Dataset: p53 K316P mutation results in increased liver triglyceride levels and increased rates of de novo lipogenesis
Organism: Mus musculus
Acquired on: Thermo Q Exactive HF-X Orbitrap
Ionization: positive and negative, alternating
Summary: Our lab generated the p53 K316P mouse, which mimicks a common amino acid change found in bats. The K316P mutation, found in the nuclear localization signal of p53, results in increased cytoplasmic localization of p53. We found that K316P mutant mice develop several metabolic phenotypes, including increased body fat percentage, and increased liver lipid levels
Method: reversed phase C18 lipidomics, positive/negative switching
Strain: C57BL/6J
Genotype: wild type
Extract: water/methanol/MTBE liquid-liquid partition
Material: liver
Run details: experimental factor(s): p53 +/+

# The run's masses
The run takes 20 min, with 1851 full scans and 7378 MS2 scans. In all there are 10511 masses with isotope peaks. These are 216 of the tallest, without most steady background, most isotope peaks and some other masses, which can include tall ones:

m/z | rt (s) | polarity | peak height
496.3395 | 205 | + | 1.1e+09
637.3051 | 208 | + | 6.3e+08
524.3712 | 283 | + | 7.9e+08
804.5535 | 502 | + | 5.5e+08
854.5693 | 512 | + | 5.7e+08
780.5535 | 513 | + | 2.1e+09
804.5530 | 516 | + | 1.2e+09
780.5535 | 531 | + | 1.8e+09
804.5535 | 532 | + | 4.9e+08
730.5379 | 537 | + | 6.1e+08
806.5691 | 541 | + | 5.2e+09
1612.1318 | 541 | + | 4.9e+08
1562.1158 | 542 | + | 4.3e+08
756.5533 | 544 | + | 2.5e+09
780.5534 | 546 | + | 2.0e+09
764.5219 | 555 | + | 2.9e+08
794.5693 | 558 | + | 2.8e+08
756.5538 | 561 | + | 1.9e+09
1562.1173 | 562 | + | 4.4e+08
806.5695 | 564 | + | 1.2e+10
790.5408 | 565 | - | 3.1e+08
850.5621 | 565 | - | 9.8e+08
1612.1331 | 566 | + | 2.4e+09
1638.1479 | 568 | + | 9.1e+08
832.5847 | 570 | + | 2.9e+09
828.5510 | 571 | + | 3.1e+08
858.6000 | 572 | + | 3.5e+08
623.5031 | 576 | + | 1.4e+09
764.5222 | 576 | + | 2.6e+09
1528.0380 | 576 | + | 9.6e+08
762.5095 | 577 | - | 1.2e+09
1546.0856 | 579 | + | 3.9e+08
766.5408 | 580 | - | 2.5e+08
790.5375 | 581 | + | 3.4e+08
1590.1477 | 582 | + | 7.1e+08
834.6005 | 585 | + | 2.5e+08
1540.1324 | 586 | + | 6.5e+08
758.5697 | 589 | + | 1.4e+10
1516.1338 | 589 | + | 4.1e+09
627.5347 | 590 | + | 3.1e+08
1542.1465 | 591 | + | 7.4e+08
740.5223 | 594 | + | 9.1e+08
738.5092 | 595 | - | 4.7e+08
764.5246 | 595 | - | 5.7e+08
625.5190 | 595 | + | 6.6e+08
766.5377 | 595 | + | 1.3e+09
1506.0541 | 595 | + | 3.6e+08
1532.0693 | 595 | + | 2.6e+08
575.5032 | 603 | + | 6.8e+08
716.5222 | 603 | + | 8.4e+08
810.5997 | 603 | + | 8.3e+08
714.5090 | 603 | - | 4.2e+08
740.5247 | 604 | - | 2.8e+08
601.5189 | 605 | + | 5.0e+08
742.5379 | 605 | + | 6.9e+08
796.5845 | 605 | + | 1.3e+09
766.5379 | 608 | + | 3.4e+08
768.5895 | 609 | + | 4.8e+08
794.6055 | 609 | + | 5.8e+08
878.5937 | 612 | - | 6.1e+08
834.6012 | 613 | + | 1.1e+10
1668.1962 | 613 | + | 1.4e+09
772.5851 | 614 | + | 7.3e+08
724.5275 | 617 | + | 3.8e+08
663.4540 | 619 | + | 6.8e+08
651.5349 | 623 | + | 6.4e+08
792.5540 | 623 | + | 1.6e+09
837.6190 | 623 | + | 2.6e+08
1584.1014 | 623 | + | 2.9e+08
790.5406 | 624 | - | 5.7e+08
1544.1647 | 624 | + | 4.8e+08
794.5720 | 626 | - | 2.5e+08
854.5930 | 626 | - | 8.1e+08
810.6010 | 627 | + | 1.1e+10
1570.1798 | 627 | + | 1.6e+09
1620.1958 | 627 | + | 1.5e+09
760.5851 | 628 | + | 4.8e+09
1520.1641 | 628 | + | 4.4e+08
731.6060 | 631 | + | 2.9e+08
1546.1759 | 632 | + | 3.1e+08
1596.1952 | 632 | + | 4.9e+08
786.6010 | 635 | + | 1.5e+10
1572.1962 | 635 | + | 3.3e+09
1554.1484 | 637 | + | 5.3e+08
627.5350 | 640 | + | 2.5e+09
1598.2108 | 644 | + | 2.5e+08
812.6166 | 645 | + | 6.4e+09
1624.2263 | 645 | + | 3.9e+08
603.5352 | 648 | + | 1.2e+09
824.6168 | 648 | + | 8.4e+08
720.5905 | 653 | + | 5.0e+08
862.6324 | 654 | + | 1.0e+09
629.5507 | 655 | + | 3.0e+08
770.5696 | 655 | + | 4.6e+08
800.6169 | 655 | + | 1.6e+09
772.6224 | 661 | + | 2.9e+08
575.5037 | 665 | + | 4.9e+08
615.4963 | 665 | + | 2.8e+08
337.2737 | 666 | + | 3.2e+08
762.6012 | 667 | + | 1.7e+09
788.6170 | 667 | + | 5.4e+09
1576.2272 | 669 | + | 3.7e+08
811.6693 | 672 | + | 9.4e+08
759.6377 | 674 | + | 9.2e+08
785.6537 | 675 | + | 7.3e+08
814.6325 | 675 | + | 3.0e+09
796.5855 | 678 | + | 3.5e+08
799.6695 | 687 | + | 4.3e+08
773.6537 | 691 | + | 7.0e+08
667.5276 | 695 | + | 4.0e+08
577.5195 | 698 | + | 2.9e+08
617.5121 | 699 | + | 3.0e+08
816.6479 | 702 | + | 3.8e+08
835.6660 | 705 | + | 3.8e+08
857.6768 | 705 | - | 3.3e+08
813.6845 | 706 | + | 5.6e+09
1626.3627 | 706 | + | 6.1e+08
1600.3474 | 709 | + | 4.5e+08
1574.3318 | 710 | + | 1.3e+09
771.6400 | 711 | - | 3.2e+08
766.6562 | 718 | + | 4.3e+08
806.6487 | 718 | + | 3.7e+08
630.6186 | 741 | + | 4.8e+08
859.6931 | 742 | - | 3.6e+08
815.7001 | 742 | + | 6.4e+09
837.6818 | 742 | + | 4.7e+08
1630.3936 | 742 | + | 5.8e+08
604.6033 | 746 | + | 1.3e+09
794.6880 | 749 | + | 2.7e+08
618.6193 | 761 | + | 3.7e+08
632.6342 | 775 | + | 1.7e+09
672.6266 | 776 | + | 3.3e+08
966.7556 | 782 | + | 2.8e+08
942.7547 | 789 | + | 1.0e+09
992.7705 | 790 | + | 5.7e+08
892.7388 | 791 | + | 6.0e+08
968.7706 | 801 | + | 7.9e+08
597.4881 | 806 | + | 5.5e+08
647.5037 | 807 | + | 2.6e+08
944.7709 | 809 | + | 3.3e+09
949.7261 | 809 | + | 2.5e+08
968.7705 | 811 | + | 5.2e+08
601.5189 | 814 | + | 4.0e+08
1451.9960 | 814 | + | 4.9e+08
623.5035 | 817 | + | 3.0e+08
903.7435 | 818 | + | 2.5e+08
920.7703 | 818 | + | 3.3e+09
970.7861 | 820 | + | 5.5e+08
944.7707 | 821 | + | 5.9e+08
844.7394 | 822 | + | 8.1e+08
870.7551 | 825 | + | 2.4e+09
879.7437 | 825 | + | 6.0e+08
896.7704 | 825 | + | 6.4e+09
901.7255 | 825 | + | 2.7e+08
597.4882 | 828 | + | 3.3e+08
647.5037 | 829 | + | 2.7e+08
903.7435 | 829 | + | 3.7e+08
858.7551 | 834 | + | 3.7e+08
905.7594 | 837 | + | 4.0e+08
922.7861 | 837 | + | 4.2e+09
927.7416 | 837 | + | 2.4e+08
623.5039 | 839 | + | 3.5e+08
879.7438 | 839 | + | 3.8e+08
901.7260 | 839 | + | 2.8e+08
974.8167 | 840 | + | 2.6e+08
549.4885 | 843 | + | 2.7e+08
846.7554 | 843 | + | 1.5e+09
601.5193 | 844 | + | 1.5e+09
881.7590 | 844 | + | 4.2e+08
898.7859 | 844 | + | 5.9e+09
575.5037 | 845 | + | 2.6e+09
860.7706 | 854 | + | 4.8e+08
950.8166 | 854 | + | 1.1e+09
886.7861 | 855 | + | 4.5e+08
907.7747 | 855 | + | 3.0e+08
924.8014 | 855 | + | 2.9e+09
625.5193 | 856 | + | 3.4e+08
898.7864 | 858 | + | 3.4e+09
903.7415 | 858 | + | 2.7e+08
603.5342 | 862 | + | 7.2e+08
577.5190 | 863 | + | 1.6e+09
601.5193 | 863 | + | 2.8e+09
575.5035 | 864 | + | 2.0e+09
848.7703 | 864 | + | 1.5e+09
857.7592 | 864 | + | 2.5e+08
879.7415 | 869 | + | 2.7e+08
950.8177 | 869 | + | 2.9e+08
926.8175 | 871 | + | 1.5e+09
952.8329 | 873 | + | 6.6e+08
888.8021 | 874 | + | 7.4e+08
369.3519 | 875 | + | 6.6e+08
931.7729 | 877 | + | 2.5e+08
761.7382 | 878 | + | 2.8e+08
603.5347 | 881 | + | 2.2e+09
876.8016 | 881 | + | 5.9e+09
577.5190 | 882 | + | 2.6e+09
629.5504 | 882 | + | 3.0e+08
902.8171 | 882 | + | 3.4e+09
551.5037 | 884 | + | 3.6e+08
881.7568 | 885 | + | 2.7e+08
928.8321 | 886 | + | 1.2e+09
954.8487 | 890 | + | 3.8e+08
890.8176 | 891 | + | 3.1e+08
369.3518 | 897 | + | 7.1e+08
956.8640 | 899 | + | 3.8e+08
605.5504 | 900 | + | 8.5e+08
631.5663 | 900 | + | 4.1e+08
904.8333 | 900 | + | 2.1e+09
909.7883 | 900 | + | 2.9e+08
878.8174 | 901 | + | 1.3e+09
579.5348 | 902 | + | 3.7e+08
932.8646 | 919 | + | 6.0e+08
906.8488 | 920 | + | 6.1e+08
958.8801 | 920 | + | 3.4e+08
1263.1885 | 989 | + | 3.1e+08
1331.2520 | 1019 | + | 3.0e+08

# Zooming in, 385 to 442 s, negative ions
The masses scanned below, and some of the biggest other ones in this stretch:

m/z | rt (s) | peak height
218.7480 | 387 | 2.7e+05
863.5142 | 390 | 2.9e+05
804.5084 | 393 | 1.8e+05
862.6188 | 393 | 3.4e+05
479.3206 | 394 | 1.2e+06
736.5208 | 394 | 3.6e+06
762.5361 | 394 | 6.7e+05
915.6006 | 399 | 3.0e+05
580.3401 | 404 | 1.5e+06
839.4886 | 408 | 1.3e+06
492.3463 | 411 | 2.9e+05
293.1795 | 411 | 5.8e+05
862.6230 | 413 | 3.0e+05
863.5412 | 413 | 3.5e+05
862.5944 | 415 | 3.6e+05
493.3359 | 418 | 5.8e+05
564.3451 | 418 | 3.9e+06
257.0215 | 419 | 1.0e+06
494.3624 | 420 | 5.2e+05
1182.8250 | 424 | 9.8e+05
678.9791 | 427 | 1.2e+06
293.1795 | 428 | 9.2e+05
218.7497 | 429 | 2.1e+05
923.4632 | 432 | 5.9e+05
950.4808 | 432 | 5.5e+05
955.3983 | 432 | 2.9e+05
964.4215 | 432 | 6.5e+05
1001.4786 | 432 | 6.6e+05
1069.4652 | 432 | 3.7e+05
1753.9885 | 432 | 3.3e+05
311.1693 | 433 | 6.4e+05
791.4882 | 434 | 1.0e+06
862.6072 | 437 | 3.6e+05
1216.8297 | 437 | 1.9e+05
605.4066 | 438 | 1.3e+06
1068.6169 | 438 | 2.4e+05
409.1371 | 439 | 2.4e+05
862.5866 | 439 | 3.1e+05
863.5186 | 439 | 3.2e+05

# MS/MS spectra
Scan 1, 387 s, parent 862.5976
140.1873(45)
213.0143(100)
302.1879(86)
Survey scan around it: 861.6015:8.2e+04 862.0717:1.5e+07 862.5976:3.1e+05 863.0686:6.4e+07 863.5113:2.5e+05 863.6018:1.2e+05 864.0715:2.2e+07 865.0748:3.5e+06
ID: Tentative composition C49H85NO9P-. The spectrum may be mixed.

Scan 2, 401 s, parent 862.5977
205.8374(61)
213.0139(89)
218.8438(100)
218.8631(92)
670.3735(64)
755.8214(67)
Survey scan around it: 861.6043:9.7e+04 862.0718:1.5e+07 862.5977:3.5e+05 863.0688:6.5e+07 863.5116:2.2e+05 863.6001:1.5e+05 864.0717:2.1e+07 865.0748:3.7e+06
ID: Tentative composition C49H85NO9P-. The spectrum may be mixed.

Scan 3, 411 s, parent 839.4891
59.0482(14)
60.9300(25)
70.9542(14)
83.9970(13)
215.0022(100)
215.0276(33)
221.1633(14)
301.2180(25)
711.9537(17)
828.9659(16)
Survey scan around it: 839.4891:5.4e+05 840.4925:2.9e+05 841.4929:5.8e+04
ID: Ion formula C48H72O10P-; adduct and structure open. A better scan would help confirm this. Some main peaks are unassigned, so the spectrum may be mixed.

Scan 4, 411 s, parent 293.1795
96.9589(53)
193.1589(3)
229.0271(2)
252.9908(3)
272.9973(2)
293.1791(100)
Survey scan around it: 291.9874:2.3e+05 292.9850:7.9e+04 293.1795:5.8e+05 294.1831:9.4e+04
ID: Ion C14H29O4S-, likely [M-H]- of C14H30O4S; structure open.

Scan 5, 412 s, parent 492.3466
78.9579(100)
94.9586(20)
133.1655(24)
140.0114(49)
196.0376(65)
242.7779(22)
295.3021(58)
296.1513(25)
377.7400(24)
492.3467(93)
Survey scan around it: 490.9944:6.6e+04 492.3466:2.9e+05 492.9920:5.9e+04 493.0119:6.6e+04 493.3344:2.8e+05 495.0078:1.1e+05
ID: Tentative composition C25H51NO6P-. The call may need more than this one scan.

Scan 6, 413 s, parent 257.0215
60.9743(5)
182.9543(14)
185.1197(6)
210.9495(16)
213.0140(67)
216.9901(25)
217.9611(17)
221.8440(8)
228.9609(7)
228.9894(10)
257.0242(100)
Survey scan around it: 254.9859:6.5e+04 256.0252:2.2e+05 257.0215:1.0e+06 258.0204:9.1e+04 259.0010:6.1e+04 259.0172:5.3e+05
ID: Probably not a sample metabolite as such: nickel adduct ion, NiC6H16N2O3Cl-.

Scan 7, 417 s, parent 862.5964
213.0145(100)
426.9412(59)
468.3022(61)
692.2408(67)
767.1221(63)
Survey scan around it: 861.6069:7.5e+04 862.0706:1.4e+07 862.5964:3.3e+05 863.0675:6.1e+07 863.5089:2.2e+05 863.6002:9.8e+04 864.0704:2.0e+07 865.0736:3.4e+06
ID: Tentative composition C49H85NO9P-. The spectrum may be mixed.

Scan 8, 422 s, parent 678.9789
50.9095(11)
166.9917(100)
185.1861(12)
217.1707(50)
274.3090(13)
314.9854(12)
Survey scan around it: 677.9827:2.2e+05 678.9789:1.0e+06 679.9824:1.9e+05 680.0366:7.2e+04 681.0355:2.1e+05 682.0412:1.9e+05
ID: Reads as inorganic or metal-containing ion. A better scan would help confirm this.

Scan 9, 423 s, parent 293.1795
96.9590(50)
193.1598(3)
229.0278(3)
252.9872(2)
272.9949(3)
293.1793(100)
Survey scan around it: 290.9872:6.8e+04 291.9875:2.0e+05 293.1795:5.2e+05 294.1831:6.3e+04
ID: Ion C14H29O4S-, likely [M-H]- of C14H30O4S; structure open.

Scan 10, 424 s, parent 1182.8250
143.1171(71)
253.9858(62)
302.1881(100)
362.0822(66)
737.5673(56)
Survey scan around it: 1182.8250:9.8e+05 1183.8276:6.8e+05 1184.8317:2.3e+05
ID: Tentative composition C62H108N11O11-. Another ion of the same compound would help confirm this.
Annotated peaks: 302.1881: C17H24N3O2-

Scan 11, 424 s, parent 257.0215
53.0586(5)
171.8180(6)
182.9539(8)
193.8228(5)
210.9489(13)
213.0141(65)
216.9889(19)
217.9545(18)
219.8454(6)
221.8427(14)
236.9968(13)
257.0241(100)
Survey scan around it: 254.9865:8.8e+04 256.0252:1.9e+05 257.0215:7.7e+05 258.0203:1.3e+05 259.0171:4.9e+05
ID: Probably not a sample metabolite as such: nickel adduct ion, NiC6H16N2O3Cl-. A better scan would help confirm this.

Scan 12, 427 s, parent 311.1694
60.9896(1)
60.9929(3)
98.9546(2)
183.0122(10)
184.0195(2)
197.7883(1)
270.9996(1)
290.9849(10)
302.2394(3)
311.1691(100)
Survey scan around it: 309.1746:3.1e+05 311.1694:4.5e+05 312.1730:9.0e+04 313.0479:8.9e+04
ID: Ion C17H27O3S-, likely [M-H]- of C17H28O3S; structure open.

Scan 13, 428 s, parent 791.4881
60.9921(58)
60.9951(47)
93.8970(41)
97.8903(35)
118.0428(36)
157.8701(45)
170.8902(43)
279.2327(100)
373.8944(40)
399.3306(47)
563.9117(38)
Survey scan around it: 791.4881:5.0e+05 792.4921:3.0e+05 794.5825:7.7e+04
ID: Tentative composition C44H72O10P-.

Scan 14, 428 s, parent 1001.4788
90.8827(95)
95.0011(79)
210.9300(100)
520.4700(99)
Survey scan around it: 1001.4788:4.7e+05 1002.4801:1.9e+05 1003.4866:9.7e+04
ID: Tentative composition C47H80NaO17P2-. Another ion of the same compound would help confirm this. Some main peaks are unassigned, so the spectrum may be mixed.

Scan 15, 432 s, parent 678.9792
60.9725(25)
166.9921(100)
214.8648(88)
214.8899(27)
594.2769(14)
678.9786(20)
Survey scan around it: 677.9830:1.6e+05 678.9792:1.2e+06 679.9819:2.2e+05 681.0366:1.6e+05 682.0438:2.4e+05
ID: Reads as inorganic or metal-containing ion. A better scan would help confirm this.

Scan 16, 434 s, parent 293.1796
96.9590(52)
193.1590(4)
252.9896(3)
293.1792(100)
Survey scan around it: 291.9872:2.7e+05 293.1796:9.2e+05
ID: Ion C14H29O4S-, likely [M-H]- of C14H30O4S; structure open.

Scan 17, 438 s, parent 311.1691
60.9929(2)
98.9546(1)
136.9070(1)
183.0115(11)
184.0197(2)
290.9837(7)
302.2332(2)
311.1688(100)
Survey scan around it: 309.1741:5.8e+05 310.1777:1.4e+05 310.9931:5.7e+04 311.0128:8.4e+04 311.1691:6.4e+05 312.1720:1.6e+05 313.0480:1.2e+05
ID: Ion formula C17H27O3S-; adduct and structure open.

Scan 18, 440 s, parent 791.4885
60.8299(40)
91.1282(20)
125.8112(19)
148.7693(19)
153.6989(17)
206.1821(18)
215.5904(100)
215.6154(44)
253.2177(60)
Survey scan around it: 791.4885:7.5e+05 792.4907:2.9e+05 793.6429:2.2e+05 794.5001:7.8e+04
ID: Tentative composition C44H72O10P-. Some main peaks are unassigned, so the spectrum may be mixed.

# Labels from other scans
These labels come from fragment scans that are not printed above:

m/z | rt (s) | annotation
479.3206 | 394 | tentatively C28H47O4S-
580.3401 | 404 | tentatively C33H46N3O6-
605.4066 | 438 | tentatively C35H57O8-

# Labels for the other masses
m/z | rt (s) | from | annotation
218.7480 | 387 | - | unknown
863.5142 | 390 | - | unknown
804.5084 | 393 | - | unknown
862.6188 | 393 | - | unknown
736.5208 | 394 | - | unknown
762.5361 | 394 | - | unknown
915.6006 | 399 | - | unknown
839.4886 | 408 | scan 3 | probably C48H72O10P- (the spectrum may be mixed)
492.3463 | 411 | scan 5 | tentatively C25H51NO6P-
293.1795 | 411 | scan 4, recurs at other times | probably C14H30O4S [M-H]- (perhaps background, or a peak's tail)
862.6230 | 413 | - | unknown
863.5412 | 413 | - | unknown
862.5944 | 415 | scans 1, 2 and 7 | tentatively C49H85NO9P- (the spectrum may be mixed)
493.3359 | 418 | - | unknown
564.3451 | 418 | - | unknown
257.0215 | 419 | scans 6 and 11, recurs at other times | probably a nickel adduct ion (perhaps background, or a peak's tail)
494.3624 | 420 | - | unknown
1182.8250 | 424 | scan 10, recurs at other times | tentatively C62H108N11O11- (perhaps background, or a peak's tail)
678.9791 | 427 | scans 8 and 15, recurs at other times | probably an inorganic or metal-containing ion (perhaps background, or a peak's tail)
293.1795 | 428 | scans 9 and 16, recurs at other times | probably C14H30O4S [M-H]- (perhaps background, or a peak's tail)
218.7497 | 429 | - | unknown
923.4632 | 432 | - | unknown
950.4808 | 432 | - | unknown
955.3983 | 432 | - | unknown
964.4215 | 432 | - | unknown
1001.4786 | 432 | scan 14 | tentatively C47H80NaO17P2- (the spectrum may be mixed)
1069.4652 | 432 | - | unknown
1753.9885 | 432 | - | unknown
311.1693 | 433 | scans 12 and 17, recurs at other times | probably C17H28O3S [M-H]- (perhaps background, or a peak's tail)
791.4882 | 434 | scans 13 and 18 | tentatively C44H72O10P-
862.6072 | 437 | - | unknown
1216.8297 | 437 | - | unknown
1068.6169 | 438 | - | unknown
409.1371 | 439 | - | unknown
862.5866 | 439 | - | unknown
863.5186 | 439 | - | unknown